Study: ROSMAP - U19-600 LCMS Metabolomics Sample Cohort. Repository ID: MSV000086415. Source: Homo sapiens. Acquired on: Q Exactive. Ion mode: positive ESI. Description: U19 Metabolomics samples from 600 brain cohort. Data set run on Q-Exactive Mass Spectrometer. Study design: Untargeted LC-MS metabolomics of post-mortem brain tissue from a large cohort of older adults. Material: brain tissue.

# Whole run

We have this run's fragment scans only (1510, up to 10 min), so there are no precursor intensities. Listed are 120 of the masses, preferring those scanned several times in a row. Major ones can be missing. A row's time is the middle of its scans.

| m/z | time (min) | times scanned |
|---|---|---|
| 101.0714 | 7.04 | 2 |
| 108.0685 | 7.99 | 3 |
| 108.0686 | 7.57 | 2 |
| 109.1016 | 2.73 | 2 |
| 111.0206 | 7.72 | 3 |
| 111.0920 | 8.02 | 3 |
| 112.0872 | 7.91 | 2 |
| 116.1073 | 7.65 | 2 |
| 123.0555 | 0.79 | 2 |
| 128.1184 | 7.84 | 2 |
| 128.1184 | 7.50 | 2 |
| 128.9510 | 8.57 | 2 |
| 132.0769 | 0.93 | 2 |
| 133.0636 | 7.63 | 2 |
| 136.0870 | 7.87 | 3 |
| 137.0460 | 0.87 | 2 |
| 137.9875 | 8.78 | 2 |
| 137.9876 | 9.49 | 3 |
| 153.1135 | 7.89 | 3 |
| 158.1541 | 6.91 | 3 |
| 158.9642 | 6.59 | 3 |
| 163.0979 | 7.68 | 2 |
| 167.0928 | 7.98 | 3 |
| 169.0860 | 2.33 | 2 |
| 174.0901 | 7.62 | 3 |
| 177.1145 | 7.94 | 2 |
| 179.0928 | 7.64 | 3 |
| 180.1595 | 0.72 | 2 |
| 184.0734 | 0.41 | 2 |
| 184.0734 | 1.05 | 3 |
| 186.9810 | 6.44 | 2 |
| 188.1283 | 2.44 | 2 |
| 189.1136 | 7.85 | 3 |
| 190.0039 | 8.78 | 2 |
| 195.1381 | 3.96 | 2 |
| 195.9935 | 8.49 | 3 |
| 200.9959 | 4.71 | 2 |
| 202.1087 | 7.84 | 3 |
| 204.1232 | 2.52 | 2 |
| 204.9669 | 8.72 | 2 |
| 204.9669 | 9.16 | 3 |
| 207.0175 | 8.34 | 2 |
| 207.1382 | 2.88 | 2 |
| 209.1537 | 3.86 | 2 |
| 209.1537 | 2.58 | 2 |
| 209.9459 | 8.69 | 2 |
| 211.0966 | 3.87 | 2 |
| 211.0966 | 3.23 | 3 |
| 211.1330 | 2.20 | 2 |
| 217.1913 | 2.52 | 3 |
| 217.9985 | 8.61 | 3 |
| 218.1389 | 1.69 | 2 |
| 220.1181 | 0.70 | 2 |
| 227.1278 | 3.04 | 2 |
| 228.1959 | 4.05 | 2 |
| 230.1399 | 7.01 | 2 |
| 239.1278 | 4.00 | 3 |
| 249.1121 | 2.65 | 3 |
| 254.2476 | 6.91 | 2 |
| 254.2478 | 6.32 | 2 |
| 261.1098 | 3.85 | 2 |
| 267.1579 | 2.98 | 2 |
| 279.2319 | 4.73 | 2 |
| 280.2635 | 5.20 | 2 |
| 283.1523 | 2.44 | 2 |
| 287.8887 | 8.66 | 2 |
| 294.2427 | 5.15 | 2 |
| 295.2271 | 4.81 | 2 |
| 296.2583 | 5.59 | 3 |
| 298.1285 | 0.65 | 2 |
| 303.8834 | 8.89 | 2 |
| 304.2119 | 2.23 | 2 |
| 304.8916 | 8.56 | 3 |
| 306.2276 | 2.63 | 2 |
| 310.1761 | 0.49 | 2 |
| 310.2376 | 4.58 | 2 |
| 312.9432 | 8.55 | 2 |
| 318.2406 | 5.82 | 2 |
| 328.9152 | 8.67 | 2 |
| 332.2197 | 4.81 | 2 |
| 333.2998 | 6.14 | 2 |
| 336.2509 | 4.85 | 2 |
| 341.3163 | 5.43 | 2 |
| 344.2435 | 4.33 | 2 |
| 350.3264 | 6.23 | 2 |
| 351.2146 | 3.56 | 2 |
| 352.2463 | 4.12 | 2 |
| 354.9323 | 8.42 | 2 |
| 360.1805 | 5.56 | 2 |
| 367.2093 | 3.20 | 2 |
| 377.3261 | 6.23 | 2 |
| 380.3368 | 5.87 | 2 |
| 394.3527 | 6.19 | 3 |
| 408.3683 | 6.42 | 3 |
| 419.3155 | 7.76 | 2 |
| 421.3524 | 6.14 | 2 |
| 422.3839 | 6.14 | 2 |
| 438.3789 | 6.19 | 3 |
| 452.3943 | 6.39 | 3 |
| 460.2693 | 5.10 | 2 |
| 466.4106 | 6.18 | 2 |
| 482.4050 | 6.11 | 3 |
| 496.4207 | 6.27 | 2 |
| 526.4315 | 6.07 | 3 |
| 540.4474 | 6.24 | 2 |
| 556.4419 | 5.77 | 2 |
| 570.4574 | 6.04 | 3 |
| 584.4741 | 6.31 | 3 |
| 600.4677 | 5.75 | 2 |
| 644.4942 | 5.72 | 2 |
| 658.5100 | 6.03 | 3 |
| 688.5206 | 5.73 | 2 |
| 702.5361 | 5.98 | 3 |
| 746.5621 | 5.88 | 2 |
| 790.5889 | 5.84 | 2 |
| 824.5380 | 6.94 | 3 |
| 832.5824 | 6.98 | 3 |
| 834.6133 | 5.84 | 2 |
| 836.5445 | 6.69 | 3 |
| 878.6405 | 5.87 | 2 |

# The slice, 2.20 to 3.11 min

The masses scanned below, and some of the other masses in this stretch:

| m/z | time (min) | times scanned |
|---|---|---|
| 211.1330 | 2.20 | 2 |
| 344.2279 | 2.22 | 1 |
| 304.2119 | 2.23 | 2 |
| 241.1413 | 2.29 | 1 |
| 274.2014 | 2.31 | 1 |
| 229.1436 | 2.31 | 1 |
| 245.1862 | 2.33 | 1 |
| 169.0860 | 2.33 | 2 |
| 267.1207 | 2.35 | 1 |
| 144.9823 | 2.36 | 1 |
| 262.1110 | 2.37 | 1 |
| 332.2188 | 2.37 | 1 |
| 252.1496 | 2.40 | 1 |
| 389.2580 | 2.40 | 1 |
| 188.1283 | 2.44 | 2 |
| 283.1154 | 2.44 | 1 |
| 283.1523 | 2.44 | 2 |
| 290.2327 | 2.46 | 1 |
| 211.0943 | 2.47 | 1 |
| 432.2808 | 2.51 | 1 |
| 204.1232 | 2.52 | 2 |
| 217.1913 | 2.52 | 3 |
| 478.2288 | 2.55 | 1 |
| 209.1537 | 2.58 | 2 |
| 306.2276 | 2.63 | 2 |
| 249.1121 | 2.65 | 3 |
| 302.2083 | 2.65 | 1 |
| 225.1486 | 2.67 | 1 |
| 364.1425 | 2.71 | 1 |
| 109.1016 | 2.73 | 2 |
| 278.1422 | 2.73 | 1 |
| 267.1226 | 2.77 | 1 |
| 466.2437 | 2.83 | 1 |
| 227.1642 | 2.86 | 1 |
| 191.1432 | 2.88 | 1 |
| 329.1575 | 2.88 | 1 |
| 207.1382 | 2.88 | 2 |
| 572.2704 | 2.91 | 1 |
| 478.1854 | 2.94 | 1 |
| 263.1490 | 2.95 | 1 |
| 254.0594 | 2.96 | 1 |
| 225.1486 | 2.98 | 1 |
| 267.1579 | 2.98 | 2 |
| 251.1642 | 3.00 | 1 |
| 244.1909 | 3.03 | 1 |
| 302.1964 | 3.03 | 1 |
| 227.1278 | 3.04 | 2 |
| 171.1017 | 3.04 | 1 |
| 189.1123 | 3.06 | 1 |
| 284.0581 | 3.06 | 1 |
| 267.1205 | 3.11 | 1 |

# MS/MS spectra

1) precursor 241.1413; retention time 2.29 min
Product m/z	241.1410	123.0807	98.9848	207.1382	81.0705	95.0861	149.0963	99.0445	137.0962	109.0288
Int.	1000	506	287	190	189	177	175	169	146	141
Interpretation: Not annotated.

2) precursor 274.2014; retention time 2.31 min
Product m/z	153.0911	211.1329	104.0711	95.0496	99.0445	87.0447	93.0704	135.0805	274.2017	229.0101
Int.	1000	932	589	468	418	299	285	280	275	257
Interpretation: Tentative composition C14H28NO4+. Confidence 0.72.
Annotated peaks: 274.2017 = C14H28NO4+ (precursor); 211.1329 = C12H19O3+; 135.0805 = C9H11O+; 99.0445 = C5H7O2+; 95.0496 = C6H7O+; 93.0704 = C7H9+; 87.0447 = C4H7O2+

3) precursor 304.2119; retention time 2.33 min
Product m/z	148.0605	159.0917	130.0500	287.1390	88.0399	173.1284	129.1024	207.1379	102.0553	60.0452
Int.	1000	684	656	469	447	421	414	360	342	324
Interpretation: Tentative composition C15H30NO5+. This scan alone may not settle the call. Confidence 0.80.
Annotated peaks: 207.1379 = C13H19O2+

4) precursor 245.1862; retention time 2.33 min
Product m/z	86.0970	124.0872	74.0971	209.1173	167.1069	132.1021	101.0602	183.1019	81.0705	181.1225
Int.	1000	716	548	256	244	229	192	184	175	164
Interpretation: Tentative composition C12H25N2O3+. Confidence 0.54.
Annotated peaks: 181.1225 = C11H17O2+; 167.1069 = C10H15O2+; 132.1021 = C6H14NO2+; 101.0602 = C5H9O2+; 86.0970 = C5H12N+; 81.0705 = C6H9+; 74.0971 = C4H12N+

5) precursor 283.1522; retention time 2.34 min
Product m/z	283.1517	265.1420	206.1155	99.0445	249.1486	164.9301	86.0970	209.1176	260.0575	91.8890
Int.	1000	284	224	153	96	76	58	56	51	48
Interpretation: Mass differences fit H2O to 265.1420. Fragments with one fitting formula: 99.0445 C5H7O2+, 86.0970 C5H12N+.

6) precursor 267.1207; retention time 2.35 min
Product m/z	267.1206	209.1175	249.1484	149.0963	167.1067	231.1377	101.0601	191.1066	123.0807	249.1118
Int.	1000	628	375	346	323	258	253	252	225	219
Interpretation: Mass differences fit H2O to 249.1118. Fragments with one fitting formula: 123.0807 C8H11O+, 101.0601 C5H9O2+.

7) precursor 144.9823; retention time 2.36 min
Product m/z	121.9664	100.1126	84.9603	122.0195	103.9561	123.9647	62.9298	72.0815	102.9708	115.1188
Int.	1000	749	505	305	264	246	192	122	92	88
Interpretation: Reads as inorganic or metal-containing ion. Confidence 0.80.

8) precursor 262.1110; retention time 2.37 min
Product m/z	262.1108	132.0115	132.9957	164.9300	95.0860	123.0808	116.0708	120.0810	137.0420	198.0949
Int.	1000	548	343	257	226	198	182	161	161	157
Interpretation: Likely formula C11H19NO4S ([M+H]+, ion C11H20NO4S+). Confidence 0.78. Class: Carboxylic acids and derivatives.
Chance of each structure for C11H19NO4S [M+H]+: O=C(O)CCCCCCC1NC(C(=O)O)CS1 (in silico), p=0.20; none of these, p=0.80
Annotated peaks: 262.1108 = C11H20NO4S+ (precursor); 198.0949 = C10H16NOS+ (loss of CH2O2 + H2O); 137.0420 = C8H9S+; 132.9957 = C4H5O3S+; 132.0115 = C4H6NO2S+; 123.0808 = C8H11O+; 120.0810 = C8H10N+; 116.0708 = C5H10NO2+; 95.0860 = C7H11+

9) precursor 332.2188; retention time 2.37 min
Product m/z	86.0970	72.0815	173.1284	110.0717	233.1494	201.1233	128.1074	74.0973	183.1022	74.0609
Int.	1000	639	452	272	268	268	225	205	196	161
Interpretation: Likely formula C15H29N3O5 ([M+H]+, ion C15H30N3O5+). This scan alone may not settle the call. Confidence 0.73.
Chance of each structure for C15H29N3O5 [M+H]+: Thr-Val-Leu, CC(C)CC(NC(=O)C(NC(=O)C(N)C(C)O)C(C)C)C(=O)O, p=0.15; Ser-Ile-Ile, CCC(C)C(NC(=O)C(NC(=O)C(N)CO)C(C)CC)C(=O)O, p=0.14; none of these, p=0.71
Annotated peaks: 233.1494 = C10H21N2O4+ (loss of C5H9NO); 201.1233 = C9H17N2O3+; 183.1022 = C10H15O3+; 173.1284 = C8H17N2O2+; 128.1074 = C7H14NO+; 110.0717 = C5H8N3+; 86.0970 = C5H12N+; 74.0973 = C4H12N+; 74.0609 = C3H8NO+; 72.0815 = C4H10N+

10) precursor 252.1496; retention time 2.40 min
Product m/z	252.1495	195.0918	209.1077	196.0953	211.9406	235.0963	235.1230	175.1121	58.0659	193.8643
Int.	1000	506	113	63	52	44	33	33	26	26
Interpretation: Likely formula C16H17N3 ([M+H]+, ion C16H18N3+). This scan alone may not settle the call. Confidence 0.90.
Chance of each structure for C16H17N3 [M+H]+: N-demethylmirtazapine, c1ccc2c(c1)Cc1cccnc1N1CCNCC21, p=0.16; CN1CCN2c3ncccc3-c3ccccc3C2C1, p=0.05; Cc1cc2c3ccccc3nc-2c2n1C(C)NCC2, p=0.04; none of these, p=0.75
Annotated peaks: 252.1495 = C16H18N3+ (precursor); 235.1230 = C16H15N2+ (loss of NH3); 209.1077 = C14H13N2+ (loss of C2H5N); 195.0918 = C13H11N2+ (loss of C3H7N); 58.0659 = C3H8N+

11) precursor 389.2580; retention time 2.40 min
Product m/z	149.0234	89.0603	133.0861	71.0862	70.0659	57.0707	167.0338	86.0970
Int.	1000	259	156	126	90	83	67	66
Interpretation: Tentatively Octaethylene glycol, OCCOCCOCCOCCOCCOCCOCCOCCO (C16H34O9, [M+NH4]+). What was isolated is the M+1 isotope of that ion. Confidence 0.65.

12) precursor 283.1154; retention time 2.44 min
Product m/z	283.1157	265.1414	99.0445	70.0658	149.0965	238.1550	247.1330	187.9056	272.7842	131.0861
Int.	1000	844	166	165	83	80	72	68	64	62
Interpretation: Fragments with one fitting formula: 131.0861 C10H11+, 99.0445 C5H7O2+.

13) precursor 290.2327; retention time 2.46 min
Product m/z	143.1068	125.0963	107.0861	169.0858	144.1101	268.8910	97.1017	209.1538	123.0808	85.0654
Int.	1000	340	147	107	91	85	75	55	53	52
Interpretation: Likely formula C15H28O4 ([M+NH4]+, ion C15H32NO4+). Confidence 0.83.
Chance of each structure for C15H28O4 [M+NH4]+: 5-hydroxyepicyclonerodiol oxide, CC1C(C2(C)CCC(C(C)(C)O)O2)C(O)CC1(C)O, p=0.07; Neroplofurol, C=CC(C)(O)CCC(O)C1(C)CCC(C(C)(C)O)O1, p=0.03; none of these, p=0.90
Annotated peaks: 209.1538 = C13H21O2+; 143.1068 = C8H15O2+; 125.0963 = C8H13O+; 123.0808 = C8H11O+; 107.0861 = C8H11+; 97.1017 = C7H13+; 85.0654 = C5H9O+

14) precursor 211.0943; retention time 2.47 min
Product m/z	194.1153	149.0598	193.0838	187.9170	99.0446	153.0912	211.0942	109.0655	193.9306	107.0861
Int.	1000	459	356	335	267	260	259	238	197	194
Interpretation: Likely formula C9H16O4 ([M+Na]+, ion C9H16NaO4+).

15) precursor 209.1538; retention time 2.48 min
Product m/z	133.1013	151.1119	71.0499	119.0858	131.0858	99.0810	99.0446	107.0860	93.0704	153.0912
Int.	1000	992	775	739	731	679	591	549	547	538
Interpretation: Likely formula C13H20O2 ([M+H]+, ion C13H21O2+). Confidence 0.78.
Chance of each structure for C13H20O2 [M+H]+: CC(=O)C=CC12OC1(C)CCCC2(C)C, p=0.22; 3,5,5-trimethyl-4-(3-oxobutyl)cyclohex-2-en-1-one, CC(=O)CCC1C(C)=CC(=O)CC1(C)C, p=0.09; none of these, p=0.69
Annotated peaks: 153.0912 = C9H13O2+ (loss of C4H8); 151.1119 = C10H15O+ (loss of C3H6O); 133.1013 = C10H13+ (loss of C3H8O2); 131.0858 = C10H11+; 119.0858 = C9H11+ (loss of C4H10O2); 107.0860 = C8H11+; 99.0810 = C6H11O+; 99.0446 = C5H7O2+; 93.0704 = C7H9+; 71.0499 = C4H7O+

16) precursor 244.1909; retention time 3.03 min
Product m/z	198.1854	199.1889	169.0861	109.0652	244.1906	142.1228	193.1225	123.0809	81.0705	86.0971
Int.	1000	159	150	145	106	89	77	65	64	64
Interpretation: The ion is C13H26NO3+. Confidence 0.99.
Annotated peaks: 244.1906 = C13H26NO3+ (precursor); 198.1854 = C12H24NO+ (loss of CH2O2); 142.1228 = C8H16NO+; 123.0809 = C8H11O+; 109.0652 = C7H9O+; 86.0971 = C5H12N+; 81.0705 = C6H9+

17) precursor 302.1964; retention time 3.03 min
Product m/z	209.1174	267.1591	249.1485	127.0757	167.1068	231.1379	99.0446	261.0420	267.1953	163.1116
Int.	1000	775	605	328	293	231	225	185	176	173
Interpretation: Likely formula C15H24O5 ([M+NH4]+, ion C15H28NO5+). Confidence 0.99.
Annotated peaks: 267.1591 = C15H23O4+ (loss of H2O + NH3); 249.1485 = C15H21O3+ (loss of 2 H2O + NH3); 231.1379 = C15H19O2+; 209.1174 = C12H17O3+; 167.1068 = C10H15O2+; 163.1116 = C11H15O+; 127.0757 = C7H11O2+; 99.0446 = C5H7O2+

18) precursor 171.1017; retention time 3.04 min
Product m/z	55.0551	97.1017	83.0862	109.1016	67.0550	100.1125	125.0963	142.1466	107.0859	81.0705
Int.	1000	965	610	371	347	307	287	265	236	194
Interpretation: Likely formula C9H14O3 ([M+H]+, ion C9H15O3+). Confidence 0.76.
Annotated peaks: 125.0963 = C8H13O+ (loss of CH2O2); 109.1016 = C8H13+ (loss of CH2O3); 107.0859 = C8H11+ (loss of CH2O2 + H2O); 97.1017 = C7H13+ (loss of C2H2O3); 83.0862 = C6H11+ (loss of C3H4O3); 81.0705 = C6H9+ (loss of C3H6O3); 67.0550 = C5H7+; 55.0551 = C4H7+

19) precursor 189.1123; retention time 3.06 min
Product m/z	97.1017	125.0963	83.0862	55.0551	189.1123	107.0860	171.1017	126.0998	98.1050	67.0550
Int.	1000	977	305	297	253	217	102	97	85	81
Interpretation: Azelaic acid, C9H16O4, [M+H]+, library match (level 2). SMILES O=C(O)CCCCCCCC(=O)O Lipid shorthand: FA 9:1;O2.
Annotated peaks: 189.1123 = C9H17O4+ (precursor); 171.1017 = C9H15O3+ (loss of H2O); 125.0963 = C8H13O+ (loss of CH2O2 + H2O); 107.0860 = C8H11+; 97.1017 = C7H13+ (loss of C2H4O4); 83.0862 = C6H11+; 67.0550 = C5H7+; 55.0551 = C4H7+

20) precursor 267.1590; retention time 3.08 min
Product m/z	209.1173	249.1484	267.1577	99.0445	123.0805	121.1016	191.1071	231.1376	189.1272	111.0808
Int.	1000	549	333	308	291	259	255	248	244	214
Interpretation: The ion is C15H23O4+. Confidence 1.00.
Annotated peaks: 267.1577 = C15H23O4+ (precursor); 249.1484 = C15H21O3+ (loss of H2O); 209.1173 = C12H17O3+ (loss of C3H6O); 191.1071 = C12H15O2+ (loss of C3H8O2); 189.1272 = C13H17O+ (loss of C2H6O3); 123.0805 = C8H11O+; 121.1016 = C9H13+; 111.0808 = C7H11O+; 99.0445 = C5H7O2+

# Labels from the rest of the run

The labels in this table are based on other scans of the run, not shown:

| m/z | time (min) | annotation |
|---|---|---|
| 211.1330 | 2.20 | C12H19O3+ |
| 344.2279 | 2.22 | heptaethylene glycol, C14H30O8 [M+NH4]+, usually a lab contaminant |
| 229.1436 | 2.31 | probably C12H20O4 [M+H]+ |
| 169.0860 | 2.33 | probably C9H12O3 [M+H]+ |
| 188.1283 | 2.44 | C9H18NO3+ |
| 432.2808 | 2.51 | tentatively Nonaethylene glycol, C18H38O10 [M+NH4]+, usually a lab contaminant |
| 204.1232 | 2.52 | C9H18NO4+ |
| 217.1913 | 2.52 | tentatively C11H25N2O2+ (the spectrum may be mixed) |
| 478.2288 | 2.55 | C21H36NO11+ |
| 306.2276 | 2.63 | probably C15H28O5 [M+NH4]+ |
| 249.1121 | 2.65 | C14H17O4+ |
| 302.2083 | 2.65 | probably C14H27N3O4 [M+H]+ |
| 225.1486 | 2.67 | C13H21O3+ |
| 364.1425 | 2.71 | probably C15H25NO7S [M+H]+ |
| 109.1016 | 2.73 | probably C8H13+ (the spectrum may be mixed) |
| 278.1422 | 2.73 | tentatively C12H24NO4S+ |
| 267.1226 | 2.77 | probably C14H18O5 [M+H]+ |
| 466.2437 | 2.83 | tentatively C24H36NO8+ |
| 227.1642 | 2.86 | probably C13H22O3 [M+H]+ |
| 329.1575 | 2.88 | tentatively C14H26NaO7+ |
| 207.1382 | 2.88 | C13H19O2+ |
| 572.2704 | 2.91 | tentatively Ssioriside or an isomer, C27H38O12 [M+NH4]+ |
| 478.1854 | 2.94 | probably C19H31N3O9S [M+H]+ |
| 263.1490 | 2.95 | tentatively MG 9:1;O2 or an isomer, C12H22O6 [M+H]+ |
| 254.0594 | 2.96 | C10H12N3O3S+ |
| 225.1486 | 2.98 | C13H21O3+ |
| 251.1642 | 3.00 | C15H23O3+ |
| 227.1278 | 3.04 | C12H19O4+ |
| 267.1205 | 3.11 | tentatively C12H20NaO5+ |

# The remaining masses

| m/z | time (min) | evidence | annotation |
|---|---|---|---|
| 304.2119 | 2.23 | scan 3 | tentatively C15H30NO5+ |
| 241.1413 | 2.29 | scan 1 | unknown |
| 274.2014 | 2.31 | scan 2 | tentatively C14H28NO4+ |
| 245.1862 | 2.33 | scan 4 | tentatively C12H25N2O3+ |
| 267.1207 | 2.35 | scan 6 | unknown |
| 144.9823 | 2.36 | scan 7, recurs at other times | probably an inorganic or metal-containing ion (perhaps background, or a peak's tail) |
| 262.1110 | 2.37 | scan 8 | probably C11H19NO4S [M+H]+ |
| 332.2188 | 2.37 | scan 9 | probably C15H29N3O5 [M+H]+ |
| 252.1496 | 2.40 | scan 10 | probably C16H17N3 [M+H]+ |
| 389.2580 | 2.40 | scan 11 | perhaps an isotope peak of C16H38NO9+ |
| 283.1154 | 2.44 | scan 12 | unknown |
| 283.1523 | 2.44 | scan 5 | unknown |
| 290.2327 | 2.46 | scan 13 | probably C15H28O4 [M+NH4]+ |
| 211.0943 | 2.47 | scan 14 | probably C9H16O4 [M+Na]+ |
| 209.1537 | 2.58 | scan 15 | probably C13H20O2 [M+H]+ |
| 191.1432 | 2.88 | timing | probably [M+H-2H2O]+ of the molecule that gives 227.1642 (C13H22O3) |
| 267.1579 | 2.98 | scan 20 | C15H23O4+ |
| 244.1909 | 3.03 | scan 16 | C13H26NO3+ |
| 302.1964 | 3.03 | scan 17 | probably C15H24O5 [M+NH4]+ |
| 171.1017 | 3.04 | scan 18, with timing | probably [M+H-H2O]+ of the molecule that gives 189.1123 (putatively Azelaic acid) |
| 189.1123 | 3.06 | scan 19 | putatively Azelaic acid, C9H16O4 [M+H]+ |
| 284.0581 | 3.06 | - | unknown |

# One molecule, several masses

- At 2.86 min, 2 masses probably come from one molecule, C13H22O3: 227.1642 [M+H]+ and 191.1432 [M+H-2H2O]+.
- At 3.06 min, 2 masses probably come from one molecule, putatively Azelaic acid (C9H16O4): 189.1123 [M+H]+ and 171.1017 [M+H-H2O]+.